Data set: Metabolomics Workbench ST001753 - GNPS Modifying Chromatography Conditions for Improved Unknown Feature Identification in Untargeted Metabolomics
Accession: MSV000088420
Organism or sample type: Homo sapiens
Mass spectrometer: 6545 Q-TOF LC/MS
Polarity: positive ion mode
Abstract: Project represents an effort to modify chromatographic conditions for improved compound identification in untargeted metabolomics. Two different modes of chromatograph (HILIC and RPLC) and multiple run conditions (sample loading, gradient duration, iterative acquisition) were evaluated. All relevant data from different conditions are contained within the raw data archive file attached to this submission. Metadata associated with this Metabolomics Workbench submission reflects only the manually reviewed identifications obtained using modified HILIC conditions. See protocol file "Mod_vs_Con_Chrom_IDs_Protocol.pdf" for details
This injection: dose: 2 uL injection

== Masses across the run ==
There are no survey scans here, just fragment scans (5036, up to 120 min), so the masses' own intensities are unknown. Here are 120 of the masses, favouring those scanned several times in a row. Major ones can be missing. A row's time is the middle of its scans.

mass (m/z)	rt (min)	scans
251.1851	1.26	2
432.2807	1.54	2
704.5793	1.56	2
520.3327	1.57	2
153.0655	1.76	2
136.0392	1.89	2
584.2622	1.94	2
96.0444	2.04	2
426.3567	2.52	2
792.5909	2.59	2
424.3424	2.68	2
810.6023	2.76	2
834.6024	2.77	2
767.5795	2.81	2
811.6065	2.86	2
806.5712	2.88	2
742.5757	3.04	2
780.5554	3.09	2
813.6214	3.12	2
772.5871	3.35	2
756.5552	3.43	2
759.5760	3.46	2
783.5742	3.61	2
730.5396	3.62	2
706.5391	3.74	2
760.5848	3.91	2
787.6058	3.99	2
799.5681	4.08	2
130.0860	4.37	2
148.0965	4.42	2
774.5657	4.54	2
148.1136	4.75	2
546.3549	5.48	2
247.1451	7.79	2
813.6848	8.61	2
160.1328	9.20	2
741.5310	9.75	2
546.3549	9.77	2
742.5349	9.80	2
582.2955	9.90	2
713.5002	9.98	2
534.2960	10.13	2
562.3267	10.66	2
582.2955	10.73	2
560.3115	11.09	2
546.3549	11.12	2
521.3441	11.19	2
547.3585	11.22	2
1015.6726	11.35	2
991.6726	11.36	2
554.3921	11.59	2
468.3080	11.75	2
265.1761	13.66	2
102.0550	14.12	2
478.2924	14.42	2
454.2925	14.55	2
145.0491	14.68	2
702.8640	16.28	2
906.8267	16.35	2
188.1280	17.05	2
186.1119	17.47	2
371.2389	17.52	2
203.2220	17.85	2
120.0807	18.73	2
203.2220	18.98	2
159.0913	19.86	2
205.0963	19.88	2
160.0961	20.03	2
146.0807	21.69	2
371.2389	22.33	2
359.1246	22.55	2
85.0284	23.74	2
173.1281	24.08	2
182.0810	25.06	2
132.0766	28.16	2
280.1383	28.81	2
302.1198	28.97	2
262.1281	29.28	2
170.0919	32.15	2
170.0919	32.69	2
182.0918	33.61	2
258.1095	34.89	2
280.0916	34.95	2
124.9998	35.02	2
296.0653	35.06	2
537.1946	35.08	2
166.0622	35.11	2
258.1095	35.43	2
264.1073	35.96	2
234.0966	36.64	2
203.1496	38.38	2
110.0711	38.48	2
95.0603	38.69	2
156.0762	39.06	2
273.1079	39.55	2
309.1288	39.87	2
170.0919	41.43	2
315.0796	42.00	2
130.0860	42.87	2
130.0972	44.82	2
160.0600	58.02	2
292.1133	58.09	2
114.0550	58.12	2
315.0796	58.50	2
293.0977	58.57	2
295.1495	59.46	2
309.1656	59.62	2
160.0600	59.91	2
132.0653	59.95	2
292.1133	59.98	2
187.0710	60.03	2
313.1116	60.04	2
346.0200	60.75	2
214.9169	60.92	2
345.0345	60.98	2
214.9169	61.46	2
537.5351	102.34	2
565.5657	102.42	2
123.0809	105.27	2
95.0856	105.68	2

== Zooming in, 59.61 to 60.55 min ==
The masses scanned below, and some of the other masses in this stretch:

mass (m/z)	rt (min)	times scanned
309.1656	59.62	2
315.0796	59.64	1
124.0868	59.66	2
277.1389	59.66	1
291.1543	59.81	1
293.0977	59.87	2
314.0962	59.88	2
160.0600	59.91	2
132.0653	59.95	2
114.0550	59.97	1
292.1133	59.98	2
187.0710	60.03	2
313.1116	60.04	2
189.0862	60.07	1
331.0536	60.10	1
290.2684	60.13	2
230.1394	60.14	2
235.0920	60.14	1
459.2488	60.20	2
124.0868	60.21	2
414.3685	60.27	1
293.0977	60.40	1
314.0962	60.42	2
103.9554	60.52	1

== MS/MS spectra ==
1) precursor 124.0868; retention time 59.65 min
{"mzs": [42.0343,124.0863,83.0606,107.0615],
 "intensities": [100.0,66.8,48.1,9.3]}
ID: Composition C6H10N3+; not identified further.
Peaks:
42.0343: C2H4N+ loss of C4H6N2
83.0606: C4H7N2+ loss of C2H3N
124.0863: C6H10N3+ precursor

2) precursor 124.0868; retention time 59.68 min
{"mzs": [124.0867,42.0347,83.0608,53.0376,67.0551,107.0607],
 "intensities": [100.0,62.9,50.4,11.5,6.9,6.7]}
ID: Composition C6H10N3+; not identified further.
Peaks:
42.0347: C2H4N+ loss of C4H6N2
53.0376: C4H5+ loss of C2H5N3
83.0608: C4H7N2+ loss of C2H3N
107.0607: C6H7N2+ loss of NH3
124.0867: C6H10N3+ precursor

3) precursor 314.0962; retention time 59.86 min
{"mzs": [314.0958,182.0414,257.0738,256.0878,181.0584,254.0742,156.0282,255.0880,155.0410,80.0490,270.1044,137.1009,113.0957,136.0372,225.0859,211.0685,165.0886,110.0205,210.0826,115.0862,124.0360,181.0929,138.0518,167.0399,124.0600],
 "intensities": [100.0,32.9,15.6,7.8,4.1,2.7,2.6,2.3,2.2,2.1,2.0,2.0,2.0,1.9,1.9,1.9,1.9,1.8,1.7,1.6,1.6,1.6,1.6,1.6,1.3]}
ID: [M+Na]+ of C10H17N3O7; best candidate, uncertain: NC(=O)CN(CCN(CC(=O)O)CC(=O)O)CC(=O)O.
Possible structures for C10H17N3O7 [M+Na]+ (probability):
NC(=O)CN(CCN(CC(=O)O)CC(=O)O)CC(=O)O 0.51
O=C(O)CNC(=O)CNCCN(CC(=O)O)CC(=O)O (in silico) 0.04
not listed 0.45
Peaks:
80.0490: C5H6N+
110.0205: C3H5NNaO2+
113.0957: C7H13O+
115.0862: C5H11N2O+ loss of C5H6NNaO6
124.0600: C3H10NO4+ loss of C7H7N2NaO3
136.0372: C5H7NNaO2+ loss of C5H10N2O5
138.0518: C5H9NNaO2+ loss of C5H8N2O5
156.0282: C6H6NO4+ loss of C4H11N2NaO3
165.0886: C8H14NaO2+ loss of C2H3N3O5
181.0584: C6H10N2NaO3+ loss of C4H7NO4
211.0685: C7H12N2NaO4+ loss of C3H5NO3
225.0859: C10H13N2O4+
254.0742: C8H13N3NaO5+ loss of C2H4O2
257.0738: C8H14N2NaO6+ loss of C2H3NO
270.1044: C9H17N3NaO5+ loss of CO2
314.0958: C10H17N3NaO7+ precursor

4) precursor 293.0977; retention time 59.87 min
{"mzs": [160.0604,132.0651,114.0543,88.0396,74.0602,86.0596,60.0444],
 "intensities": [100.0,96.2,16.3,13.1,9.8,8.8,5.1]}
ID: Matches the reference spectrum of EDTA. Formula C10H16N2O8, ion [M+H]+, structure O=C(O)CN(CCN(CC(=O)O)CC(=O)O)CC(=O)O.
Peaks:
60.0444: C2H6NO+
74.0602: C3H8NO+
86.0596: C4H8NO+
88.0396: C3H6NO2+
114.0543: C5H8NO2+ loss of C5H9NO6
132.0651: C5H10NO3+ loss of C5H7NO5
160.0604: C6H10NO4+ (*CCN(CC(=O)O)CC(=O)O)

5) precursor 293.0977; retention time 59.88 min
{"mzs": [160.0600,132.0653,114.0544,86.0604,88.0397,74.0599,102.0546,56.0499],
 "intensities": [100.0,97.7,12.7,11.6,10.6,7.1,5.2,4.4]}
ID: [M+H]+, C10H16N2O8, O=C(O)CN(CCN(CC(=O)O)CC(=O)O)CC(=O)O, EDTA [level 2].
Peaks:
56.0499: C3H6N+
74.0599: C3H8NO+
86.0604: C4H8NO+
88.0397: C3H6NO2+
102.0546: C4H8NO2+ loss of C6H9NO6
114.0544: C5H8NO2+ loss of C5H9NO6
132.0653: C5H10NO3+ loss of C5H7NO5
160.0600: C6H10NO4+ (*CCN(CC(=O)O)CC(=O)O)

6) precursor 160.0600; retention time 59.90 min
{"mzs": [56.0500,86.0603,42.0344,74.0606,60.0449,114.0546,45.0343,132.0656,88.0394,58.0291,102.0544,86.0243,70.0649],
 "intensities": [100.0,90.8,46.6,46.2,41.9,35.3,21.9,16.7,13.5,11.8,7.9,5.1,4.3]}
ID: Composition C6H10NO4+; not identified further.
Peaks:
42.0344: C2H4N+ loss of C4H6O4
45.0343: C2H5O+ loss of C4H5NO3
56.0500: C3H6N+ loss of C3H4O4
58.0291: C2H4NO+ loss of C4H6O3
60.0449: C2H6NO+ loss of C4H4O3
70.0649: C4H8N+ loss of C2H2O4
74.0606: C3H8NO+ loss of C3H2O3
86.0243: C3H4NO2+ loss of C3H6O2
86.0603: C4H8NO+ loss of C2H2O3
88.0394: C3H6NO2+ loss of C3H4O2
102.0544: C4H8NO2+ loss of C2H2O2
114.0546: C5H8NO2+ loss of CH2O2
132.0656: C5H10NO3+ loss of CO

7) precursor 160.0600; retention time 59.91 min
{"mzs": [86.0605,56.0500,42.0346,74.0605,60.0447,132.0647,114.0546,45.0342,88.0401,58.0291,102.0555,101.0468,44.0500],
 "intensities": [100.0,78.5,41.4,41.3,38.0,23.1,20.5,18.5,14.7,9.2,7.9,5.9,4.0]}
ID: Composition C6H10NO4+; not identified further.
Peaks:
42.0346: C2H4N+ loss of C4H6O4
44.0500: C2H6N+ loss of C4H4O4
45.0342: C2H5O+ loss of C4H5NO3
56.0500: C3H6N+ loss of C3H4O4
58.0291: C2H4NO+ loss of C4H6O3
60.0447: C2H6NO+ loss of C4H4O3
74.0605: C3H8NO+ loss of C3H2O3
86.0605: C4H8NO+ loss of C2H2O3
88.0401: C3H6NO2+ loss of C3H4O2
102.0555: C4H8NO2+ loss of C2H2O2
114.0546: C5H8NO2+ loss of CH2O2
132.0647: C5H10NO3+ loss of CO

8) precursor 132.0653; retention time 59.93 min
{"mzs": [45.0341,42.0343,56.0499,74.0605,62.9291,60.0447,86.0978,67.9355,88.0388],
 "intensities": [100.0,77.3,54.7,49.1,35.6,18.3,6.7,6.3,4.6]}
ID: Composition C5H10NO3+; not identified further.
Peaks:
42.0343: C2H4N+ loss of C3H6O3
45.0341: C2H5O+ loss of C3H5NO2
56.0499: C3H6N+ loss of C2H4O3
60.0447: C2H6NO+ loss of C3H4O2
74.0605: C3H8NO+ loss of C2H2O2
88.0388: C3H6NO2+ loss of C2H4O

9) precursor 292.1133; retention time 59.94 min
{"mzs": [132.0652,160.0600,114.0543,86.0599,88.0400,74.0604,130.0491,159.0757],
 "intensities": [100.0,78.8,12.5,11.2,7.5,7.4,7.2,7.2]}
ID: [M+H]+ of C10H17N3O7; best candidate, uncertain: NC(=O)CN(CCN(CC(=O)O)CC(=O)O)CC(=O)O. Likely class: Carboxylic acids and derivatives.
Possible structures for C10H17N3O7 [M+H]+ (probability):
NC(=O)CN(CCN(CC(=O)O)CC(=O)O)CC(=O)O 0.69
not listed 0.31
Peaks:
74.0604: C3H8NO+
86.0599: C4H8NO+
88.0400: C3H6NO2+
114.0543: C5H8NO2+ loss of C5H10N2O5
130.0491: C5H8NO3+ loss of C5H10N2O4
132.0652: C5H10NO3+ loss of C5H8N2O4
159.0757: C6H11N2O3+ loss of C4H7NO4
160.0600: C6H10NO4+ loss of C4H8N2O3

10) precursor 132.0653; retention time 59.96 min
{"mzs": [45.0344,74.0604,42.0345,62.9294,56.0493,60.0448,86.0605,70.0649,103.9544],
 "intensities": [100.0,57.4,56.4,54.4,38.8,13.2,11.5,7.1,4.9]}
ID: C5H10NO3+; most likely C5H9NO3 as [M+H]+. No structure assigned.
Peaks:
42.0345: C2H4N+ loss of C3H6O3
45.0344: C2H5O+ loss of C3H5NO2
56.0493: C3H6N+ loss of C2H4O3
60.0448: C2H6NO+ loss of C3H4O2
70.0649: C4H8N+ loss of CH2O3
74.0604: C3H8NO+ loss of C2H2O2
86.0605: C4H8NO+ loss of CH2O2

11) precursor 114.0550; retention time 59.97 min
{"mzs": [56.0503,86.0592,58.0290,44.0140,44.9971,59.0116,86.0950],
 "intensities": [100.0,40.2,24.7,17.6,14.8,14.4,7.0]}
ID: Composition C5H8NO2+; not identified further. May be an in-source fragment.
Peaks:
44.9971: CHO2+ loss of C4H7N
56.0503: C3H6N+ loss of C2H2O2
58.0290: C2H4NO+ loss of C3H4O
59.0116: C2H3O2+ loss of C3H5N
86.0592: C4H8NO+ loss of CO

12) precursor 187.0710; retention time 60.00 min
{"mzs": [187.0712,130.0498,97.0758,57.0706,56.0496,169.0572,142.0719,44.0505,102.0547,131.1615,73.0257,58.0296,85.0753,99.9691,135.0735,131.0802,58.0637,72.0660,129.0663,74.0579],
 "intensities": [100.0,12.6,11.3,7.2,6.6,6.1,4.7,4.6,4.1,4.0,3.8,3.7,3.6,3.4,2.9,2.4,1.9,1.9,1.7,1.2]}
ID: Composition C7H11N2O4+; not identified further. A better scan would help confirm this.
Peaks:
56.0496: C3H6N+ loss of C4H5NO4
57.0706: C4H9+ loss of C3H2N2O4
58.0296: C2H4NO+ loss of C5H7NO3
85.0753: C4H9N2+ loss of C3H2O4
97.0758: C5H9N2+ loss of C2H2O4
102.0547: C4H8NO2+ loss of C3H3NO2
129.0663: C5H9N2O2+ loss of C2H2O2
130.0498: C5H8NO3+ loss of C2H3NO
131.0802: C5H11N2O2+ loss of C2O2
187.0712: C7H11N2O4+ precursor

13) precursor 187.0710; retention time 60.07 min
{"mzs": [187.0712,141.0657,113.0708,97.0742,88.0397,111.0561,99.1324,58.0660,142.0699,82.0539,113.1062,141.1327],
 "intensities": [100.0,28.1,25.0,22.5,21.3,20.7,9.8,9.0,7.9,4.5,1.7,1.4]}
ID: C7H11N2O4+; most likely C7H10N2O4 as [M+H]+. No structure assigned.
Peaks:
88.0397: C3H6NO2+ loss of C4H5NO2
113.0708: C5H9N2O+ loss of C2H2O3
141.0657: C6H9N2O2+ loss of CH2O2
187.0712: C7H11N2O4+ precursor

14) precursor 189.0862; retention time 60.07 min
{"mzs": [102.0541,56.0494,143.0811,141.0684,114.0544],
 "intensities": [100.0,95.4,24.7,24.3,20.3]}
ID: C7H13N2O4+; most likely C7H12N2O4 as [M+H]+. No structure assigned. Likely class: Carboxylic acids and derivatives.
Possible structures for C7H12N2O4 [M+H]+ (probability):
2-[3-(carboxymethyl)imidazolidin-1-yl]acetic acid, O=C(O)CN1CCN(CC(=O)O)C1 0.35
not listed 0.65
Peaks:
56.0494: C3H6N+ loss of C4H7NO4
102.0541: C4H8NO2+ loss of C3H5NO2
114.0544: C5H8NO2+ loss of C2H5NO2
143.0811: C6H11N2O2+ loss of CH2O2

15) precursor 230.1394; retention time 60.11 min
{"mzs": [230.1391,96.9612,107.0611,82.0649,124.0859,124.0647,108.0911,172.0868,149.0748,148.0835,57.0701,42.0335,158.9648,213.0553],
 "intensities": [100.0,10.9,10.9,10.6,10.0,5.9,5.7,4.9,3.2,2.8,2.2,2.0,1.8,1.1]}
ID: Composition C12H16N5+; not identified further. Likely class: Diazines. A better scan would help confirm this.
Peaks:
42.0335: C2H4N+ loss of C10H12N4
57.0701: C4H9+ loss of C8H7N5
82.0649: C5H8N+ loss of C7H8N4
107.0611: C6H7N2+ loss of C6H9N3
124.0859: C6H10N3+ loss of C6H6N2
172.0868: C10H10N3+ loss of C2H6N2
230.1391: C12H16N5+ precursor

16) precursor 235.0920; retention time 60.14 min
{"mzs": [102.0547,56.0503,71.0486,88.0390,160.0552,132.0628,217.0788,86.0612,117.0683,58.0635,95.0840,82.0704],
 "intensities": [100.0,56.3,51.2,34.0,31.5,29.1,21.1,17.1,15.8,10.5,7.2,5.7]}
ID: [M+H]+ of C8H14N2O6; best candidate, uncertain: Ethylenediaminetriacetic acid, O=C(O)CNCCN(CC(=O)O)CC(=O)O. A better scan would help confirm this.
Possible structures for C8H14N2O6 [M+H]+ (probability):
Ethylenediaminetriacetic acid, O=C(O)CNCCN(CC(=O)O)CC(=O)O 0.66
not listed 0.34
Peaks:
56.0503: C3H6N+ loss of C5H9NO6
71.0486: C4H7O+ loss of C4H8N2O5
88.0390: C3H6NO2+ loss of C5H9NO4
102.0547: C4H8NO2+ loss of C4H7NO4

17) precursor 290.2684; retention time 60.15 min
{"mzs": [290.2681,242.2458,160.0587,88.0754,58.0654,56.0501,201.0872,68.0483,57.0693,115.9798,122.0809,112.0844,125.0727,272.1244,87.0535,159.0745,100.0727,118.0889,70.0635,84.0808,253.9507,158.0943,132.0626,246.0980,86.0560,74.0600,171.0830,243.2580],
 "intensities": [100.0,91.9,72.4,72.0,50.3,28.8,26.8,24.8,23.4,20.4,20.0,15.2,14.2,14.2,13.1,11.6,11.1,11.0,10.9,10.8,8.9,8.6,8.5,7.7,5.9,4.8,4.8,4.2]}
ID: Tentative composition C16H36NO3+.

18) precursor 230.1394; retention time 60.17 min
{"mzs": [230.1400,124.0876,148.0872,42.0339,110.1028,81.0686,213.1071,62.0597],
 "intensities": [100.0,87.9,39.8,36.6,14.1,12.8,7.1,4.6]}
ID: Composition C12H16N5+; not identified further.
Peaks:
42.0339: C2H4N+ loss of C10H12N4
124.0876: C6H10N3+ loss of C6H6N2
148.0872: C8H10N3+ loss of C4H6N2
230.1400: C12H16N5+ precursor

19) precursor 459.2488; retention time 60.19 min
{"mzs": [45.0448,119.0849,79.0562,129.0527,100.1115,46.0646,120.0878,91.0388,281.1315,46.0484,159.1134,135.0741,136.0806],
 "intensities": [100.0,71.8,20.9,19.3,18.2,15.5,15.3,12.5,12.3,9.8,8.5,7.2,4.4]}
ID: By mass alone: 119.0849 C9H11+, 100.1115 C6H14N+, 91.0388 C3H7O3+, 46.0646 C2H8N+.

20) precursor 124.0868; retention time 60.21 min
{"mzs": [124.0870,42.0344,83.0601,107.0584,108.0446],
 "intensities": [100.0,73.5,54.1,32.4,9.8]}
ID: Composition C6H10N3+; not identified further. May be an in-source fragment.
Peaks:
42.0344: C2H4N+ loss of C4H6N2
83.0601: C4H7N2+ loss of C2H3N
124.0870: C6H10N3+ precursor

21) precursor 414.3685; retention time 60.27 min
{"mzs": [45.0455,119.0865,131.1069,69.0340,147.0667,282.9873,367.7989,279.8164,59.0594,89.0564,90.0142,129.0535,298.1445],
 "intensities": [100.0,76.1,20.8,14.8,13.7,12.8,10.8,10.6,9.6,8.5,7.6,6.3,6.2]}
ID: By mass alone: 131.1069 C7H15O2+, 69.0340 C4H5O+, 59.0594 C2H7N2+.

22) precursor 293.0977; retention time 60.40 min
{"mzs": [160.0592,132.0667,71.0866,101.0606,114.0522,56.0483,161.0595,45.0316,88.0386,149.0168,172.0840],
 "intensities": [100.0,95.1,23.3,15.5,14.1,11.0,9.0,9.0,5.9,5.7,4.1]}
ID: Tentative composition C10H17N2O8+. This spectrum alone may not be enough to confirm it.

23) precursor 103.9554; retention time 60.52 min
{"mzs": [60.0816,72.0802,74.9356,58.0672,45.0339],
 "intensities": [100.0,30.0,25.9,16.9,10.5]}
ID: Not annotated.

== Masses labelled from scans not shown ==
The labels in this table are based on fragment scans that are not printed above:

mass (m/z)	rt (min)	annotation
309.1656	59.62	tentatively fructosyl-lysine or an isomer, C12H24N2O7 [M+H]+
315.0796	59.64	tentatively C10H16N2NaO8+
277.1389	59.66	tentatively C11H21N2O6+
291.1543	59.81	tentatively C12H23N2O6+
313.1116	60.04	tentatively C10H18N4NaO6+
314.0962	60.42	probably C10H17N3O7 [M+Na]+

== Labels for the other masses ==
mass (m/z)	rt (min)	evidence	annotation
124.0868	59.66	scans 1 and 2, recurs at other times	C6H10N3+ (perhaps background, or a peak's tail)
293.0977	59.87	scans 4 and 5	putatively EDTA, C10H16N2O8 [M+H]+, usually a lab contaminant
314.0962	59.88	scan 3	tentatively NC(=O)CN(CCN(CC(=O)O)CC(=O)O)CC(=O)O, C10H17N3O7 [M+Na]+, usually a lab contaminant
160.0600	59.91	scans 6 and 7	C6H10NO4+
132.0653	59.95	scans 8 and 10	probably C5H9NO3 [M+H]+
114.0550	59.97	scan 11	probably C5H8NO2+
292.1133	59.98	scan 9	tentatively NC(=O)CN(CCN(CC(=O)O)CC(=O)O)CC(=O)O, C10H17N3O7 [M+H]+, usually a lab contaminant
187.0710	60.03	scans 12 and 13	probably C7H10N2O4 [M+H]+
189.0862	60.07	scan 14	probably C7H12N2O4 [M+H]+
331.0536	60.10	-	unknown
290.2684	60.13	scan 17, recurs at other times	tentatively C16H36NO3+ (perhaps background, or a peak's tail)
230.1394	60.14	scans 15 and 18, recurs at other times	probably C12H16N5+ (perhaps background, or a peak's tail)
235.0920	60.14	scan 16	tentatively Ethylenediaminetriacetic acid, C8H14N2O6 [M+H]+
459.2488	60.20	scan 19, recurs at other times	unknown (perhaps background, or a peak's tail)
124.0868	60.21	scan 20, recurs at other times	C6H10N3+ (perhaps background, or a peak's tail)
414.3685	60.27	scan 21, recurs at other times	unknown (perhaps background, or a peak's tail)
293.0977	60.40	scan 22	tentatively C10H17N2O8+
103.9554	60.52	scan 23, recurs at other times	unknown (perhaps background, or a peak's tail)